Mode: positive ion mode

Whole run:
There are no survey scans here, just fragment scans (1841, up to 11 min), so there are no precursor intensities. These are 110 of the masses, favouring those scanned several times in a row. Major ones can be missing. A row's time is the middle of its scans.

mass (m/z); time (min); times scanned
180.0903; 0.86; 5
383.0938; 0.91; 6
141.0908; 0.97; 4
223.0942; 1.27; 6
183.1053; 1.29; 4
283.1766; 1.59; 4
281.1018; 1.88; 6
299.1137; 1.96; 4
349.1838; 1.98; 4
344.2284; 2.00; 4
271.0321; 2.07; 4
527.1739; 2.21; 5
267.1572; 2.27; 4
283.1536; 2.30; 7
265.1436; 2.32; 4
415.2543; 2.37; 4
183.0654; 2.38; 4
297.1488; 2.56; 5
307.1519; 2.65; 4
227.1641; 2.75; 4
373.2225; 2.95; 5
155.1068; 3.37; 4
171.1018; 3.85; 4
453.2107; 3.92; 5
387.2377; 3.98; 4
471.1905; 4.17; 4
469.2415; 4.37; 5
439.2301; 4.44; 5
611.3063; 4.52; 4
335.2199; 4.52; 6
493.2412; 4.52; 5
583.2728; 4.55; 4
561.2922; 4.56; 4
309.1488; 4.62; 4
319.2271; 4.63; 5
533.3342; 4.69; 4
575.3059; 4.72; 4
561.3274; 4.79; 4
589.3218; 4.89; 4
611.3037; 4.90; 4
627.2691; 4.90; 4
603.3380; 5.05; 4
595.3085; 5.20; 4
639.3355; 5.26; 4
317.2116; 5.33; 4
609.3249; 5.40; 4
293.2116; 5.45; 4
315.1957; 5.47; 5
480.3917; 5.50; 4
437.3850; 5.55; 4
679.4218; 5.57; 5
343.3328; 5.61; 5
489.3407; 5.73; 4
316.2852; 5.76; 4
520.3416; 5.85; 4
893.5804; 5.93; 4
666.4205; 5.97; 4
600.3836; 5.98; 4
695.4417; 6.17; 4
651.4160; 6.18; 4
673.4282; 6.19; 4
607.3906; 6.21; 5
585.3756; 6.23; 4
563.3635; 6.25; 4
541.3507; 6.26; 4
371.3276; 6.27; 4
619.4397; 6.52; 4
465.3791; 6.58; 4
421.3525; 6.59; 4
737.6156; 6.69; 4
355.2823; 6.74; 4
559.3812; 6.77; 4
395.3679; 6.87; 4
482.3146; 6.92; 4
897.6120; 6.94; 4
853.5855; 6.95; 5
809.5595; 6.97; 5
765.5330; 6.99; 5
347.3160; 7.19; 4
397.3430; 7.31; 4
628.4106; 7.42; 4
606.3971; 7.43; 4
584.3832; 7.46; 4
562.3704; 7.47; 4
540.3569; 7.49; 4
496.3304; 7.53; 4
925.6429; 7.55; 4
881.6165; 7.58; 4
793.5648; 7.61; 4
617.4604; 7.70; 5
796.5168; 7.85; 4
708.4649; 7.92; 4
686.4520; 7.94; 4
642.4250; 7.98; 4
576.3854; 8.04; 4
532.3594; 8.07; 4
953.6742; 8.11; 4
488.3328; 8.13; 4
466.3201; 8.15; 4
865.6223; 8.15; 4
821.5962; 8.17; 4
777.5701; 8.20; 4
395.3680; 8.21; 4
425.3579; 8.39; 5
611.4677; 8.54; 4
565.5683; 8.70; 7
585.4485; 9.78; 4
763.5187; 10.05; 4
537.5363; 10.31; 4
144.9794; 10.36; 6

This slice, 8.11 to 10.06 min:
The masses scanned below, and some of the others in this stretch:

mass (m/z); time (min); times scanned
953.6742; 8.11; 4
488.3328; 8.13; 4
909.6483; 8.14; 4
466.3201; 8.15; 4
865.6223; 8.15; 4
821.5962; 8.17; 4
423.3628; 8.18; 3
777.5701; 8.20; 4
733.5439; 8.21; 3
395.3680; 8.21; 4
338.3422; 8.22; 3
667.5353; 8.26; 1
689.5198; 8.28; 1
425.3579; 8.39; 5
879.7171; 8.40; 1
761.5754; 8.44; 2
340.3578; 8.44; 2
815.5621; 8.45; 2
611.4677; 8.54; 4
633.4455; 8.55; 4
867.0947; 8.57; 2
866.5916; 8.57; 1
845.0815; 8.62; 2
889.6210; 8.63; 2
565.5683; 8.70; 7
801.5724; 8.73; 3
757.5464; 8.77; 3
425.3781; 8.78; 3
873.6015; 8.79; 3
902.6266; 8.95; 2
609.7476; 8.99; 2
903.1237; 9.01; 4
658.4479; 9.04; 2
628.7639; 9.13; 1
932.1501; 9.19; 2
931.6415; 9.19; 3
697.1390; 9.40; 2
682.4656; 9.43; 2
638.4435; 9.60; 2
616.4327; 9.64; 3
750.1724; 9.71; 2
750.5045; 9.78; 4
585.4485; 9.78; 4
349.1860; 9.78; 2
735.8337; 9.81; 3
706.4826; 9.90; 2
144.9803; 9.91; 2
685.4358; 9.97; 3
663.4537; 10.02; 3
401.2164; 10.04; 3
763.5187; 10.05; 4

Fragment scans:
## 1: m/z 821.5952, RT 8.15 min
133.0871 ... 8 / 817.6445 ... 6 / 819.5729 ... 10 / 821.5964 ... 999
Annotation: Ion formula probably C42H86NaO13+. Another ion of the same compound would help confirm this.

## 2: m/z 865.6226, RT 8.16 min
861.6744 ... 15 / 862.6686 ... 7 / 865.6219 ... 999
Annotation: Ion formula probably C44H90NaO14+. Another ion of the same compound would help confirm this.

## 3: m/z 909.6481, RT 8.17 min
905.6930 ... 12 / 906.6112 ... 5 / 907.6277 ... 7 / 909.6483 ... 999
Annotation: Ion formula probably C46H94NaO15+. Another ion of the same compound would help confirm this.

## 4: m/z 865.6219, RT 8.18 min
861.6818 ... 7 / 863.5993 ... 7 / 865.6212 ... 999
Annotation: Ion formula probably C44H90NaO14+. Another ion of the same compound would help confirm this.

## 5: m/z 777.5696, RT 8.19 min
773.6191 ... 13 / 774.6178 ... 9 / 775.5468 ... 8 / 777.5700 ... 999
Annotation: Ion formula probably C40H82NaO12+. Another ion of the same compound would help confirm this.

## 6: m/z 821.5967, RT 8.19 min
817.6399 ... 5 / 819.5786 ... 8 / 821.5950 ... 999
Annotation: Ion formula probably C42H86NaO13+. Another ion of the same compound would help confirm this.

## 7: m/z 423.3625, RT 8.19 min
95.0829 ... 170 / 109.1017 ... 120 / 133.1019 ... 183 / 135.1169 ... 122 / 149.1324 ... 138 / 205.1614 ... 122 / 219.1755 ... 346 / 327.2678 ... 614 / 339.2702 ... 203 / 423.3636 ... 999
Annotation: Likely formula C30H46O ([M+H]+, ion C30H47O+).
Peak formulas, by exact mass: 109.1017 C8H13+ | 135.1169 C10H15+ | 149.1324 C11H17+ | 327.2678 C23H35O+ | 423.3636 C30H47O+ precursor

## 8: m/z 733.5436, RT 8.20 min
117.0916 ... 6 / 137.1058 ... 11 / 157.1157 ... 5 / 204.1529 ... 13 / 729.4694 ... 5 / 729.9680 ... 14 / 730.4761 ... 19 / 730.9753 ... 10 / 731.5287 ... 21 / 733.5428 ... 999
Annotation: Ion formula probably C38H78NaO11+. Another ion of the same compound would help confirm this.

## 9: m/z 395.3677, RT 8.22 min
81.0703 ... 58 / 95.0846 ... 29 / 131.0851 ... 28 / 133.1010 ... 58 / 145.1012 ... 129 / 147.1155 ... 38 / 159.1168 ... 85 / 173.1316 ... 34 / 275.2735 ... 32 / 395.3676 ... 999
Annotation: Ion formula probably C29H47+. Class: Steroids and steroid derivatives.
Peak formulas, by exact mass: 81.0703 C6H9+ | 95.0846 C7H11+ | 131.0851 C10H11+ | 145.1012 C11H13+ | 159.1168 C12H15+ | 173.1316 C13H17+ | 275.2735 C20H35+ | 395.3676 C29H47+ precursor
Chance of each structure: Ikshusterol, CCC(CCC(C)C1CCC2C3C(O)C=C4CC(O)CCC4(C)C3CCC12C)C(C)C as [M+H-2H2O]+, p=19% | Stigmast-4-ene-3,6-diol, CCC(CCC(C)C1CCC2C3CC(O)C4=CC(O)CCC4(C)C3CCC12C)C(C)C as [M+H-2H2O]+, p=4% | CCC(CCC(C)C1CCC2C3C=CC4=CC=CCC4(C)C3CCC12C)C(C)C as [M+H]+, p=4% | none of these, p=73%

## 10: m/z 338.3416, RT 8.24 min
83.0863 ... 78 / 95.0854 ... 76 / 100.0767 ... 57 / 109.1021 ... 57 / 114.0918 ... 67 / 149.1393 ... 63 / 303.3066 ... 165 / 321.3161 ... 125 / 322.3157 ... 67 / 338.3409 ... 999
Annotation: Composition C22H44NO+; not identified further.

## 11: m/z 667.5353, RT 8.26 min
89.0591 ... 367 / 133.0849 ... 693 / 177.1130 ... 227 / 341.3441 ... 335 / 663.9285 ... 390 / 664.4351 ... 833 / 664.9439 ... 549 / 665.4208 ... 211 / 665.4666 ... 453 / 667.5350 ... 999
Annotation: Ion formula probably C36H75O10+.

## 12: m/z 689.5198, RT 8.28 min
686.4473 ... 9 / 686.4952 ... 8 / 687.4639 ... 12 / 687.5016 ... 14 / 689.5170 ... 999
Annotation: Ion formula probably C36H74NaO10+. Another ion of the same compound would help confirm this.

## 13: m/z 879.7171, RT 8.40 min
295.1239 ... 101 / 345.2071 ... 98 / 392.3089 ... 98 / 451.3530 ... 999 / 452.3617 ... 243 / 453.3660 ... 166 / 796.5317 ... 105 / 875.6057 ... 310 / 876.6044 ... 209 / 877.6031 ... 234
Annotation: Ion formula probably C58H96NaO4+. This scan alone may not settle the call.
Peak formulas, by exact mass: 451.3530 C29H48NaO2+ | 452.3617 C29H49NaO2+•

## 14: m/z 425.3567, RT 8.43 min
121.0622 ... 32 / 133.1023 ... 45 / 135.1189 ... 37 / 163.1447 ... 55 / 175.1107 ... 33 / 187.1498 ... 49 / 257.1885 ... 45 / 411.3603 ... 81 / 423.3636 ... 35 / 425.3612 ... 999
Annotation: Unknown.

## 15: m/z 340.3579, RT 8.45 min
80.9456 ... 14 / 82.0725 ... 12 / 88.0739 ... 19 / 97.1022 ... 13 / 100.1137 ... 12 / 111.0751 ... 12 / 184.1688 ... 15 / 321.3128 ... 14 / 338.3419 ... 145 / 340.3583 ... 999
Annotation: Composition C22H46NO+; not identified further. This scan alone may not settle the call.

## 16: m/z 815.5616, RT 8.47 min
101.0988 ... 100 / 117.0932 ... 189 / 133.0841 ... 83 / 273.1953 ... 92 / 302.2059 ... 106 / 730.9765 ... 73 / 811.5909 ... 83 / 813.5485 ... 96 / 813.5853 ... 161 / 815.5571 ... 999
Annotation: Ion formula probably C42H82NNaO10P+. The selected precursor is its M+1 isotope peak.

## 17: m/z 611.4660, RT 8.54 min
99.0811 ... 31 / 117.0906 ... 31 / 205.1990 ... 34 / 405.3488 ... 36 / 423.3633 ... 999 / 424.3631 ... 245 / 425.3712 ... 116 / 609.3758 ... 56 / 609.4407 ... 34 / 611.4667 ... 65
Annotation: Likely formula C39H62O5 ([M+H]+, ion C39H63O5+). This scan alone may not settle the call.
Peak formulas, by exact mass: 423.3633 C30H47O+ | 611.4667 C39H63O5+ precursor

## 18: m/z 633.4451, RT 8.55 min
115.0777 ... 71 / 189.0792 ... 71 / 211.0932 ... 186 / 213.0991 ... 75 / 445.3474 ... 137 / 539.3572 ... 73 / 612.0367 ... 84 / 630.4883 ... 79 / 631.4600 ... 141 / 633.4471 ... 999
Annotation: Ion formula probably C39H62NaO5+. Another ion of the same compound would help confirm this.

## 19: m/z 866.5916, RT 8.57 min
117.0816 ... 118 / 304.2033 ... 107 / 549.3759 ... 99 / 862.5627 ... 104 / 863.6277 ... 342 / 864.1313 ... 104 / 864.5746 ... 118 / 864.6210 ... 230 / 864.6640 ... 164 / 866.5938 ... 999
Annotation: Ion formula probably C48H85NO10P+. This scan alone may not settle the call.

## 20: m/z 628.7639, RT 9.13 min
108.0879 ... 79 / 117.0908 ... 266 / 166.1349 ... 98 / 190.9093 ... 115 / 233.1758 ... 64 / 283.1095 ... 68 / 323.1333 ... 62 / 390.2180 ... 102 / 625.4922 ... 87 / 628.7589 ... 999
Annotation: By mass alone: 117.0908 C6H13O2+.

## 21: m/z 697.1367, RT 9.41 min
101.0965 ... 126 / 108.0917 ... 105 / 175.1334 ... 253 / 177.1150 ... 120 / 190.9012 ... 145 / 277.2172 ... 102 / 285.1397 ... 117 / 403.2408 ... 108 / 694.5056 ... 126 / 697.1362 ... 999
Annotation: By mass alone: 101.0965 C6H13O+.

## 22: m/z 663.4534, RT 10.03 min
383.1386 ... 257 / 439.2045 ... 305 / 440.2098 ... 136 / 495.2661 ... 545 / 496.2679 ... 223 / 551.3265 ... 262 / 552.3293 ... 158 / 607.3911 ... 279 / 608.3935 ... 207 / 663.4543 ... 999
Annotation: [M+H]+, C42H63O4P, O=P(Oc1ccc(C(C)(C)C)cc1C(C)(C)C)(Oc1ccc(C(C)(C)C)cc1C(C)(C)C)Oc1ccc(C(C)(C)C)cc1C(C)(C)C, Tris(2,4-di-tert-butylphenyl)phosphate [level 2].
Peak formulas, by exact mass: 383.1386 C22H24O4P+ | 439.2045 C26H32O4P+ | 495.2661 C30H40O4P+ | 551.3265 C34H48O4P+ | 607.3911 C38H56O4P+ | 663.4543 C42H64O4P+ precursor

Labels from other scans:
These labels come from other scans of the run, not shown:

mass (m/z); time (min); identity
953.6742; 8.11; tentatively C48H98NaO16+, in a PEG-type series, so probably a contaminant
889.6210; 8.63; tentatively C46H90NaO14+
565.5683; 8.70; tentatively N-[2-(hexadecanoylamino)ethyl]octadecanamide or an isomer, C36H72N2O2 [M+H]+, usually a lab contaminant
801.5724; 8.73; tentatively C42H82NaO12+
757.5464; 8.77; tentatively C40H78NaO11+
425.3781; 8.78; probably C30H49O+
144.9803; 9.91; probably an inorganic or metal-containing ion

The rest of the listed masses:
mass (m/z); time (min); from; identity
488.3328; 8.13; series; probably a PEG-type polymer or detergent, in a series with steps of C2H4O
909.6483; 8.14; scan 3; tentatively C46H94NaO15+, in a PEG-type series, so probably a contaminant
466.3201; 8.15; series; probably a PEG-type polymer or detergent, in a series with steps of C2H4O
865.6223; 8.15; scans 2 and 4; tentatively C44H90NaO14+, in a PEG-type series, so probably a contaminant
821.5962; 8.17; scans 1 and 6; tentatively C42H86NaO13+, in a PEG-type series, so probably a contaminant
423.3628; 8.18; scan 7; probably C30H46O [M+H]+
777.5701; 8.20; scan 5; tentatively C40H82NaO12+, in a PEG-type series, so probably a contaminant
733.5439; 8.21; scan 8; tentatively C38H78NaO11+, in a PEG-type series, so probably a contaminant
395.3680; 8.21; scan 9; tentatively C29H47+
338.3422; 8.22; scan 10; probably C22H44NO+
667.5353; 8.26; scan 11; tentatively C36H75O10+
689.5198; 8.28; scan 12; tentatively C36H74NaO10+, in a PEG-type series, so probably a contaminant
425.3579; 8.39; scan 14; not assigned
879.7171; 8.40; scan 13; tentatively C58H96NaO4+
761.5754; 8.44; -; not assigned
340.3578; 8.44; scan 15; probably C22H46NO+
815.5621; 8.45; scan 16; perhaps an isotope peak of C42H82NNaO10P+
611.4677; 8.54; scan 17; probably C39H62O5 [M+H]+
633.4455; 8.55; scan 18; tentatively C39H62NaO5+
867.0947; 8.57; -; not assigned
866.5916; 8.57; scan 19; tentatively C48H85NO10P+
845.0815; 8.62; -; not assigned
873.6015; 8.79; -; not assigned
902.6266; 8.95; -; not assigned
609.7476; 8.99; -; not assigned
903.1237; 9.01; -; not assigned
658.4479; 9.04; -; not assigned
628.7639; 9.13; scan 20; not assigned
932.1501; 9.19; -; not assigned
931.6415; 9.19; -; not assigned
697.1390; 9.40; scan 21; not assigned
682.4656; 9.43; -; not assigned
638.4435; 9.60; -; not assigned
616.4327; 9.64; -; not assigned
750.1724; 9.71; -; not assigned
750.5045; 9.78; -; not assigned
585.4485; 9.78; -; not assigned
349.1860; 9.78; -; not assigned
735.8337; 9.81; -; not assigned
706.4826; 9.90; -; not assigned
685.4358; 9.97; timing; probably [M+Na]+ of the molecule that gives 663.4537 (putatively Tris(2,4-di-tert-butylphenyl)phosphate), usually a lab contaminant
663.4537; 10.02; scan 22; putatively Tris(2,4-di-tert-butylphenyl)phosphate, C42H63O4P [M+H]+, usually a lab contaminant
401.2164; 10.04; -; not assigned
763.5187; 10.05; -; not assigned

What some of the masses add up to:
- At 10.02 min, 2 masses probably come from one molecule, putatively Tris(2,4-di-tert-butylphenyl)phosphate (C42H63O4P), usually a lab contaminant: 663.4537 [M+H]+ and 685.4358 [M+Na]+.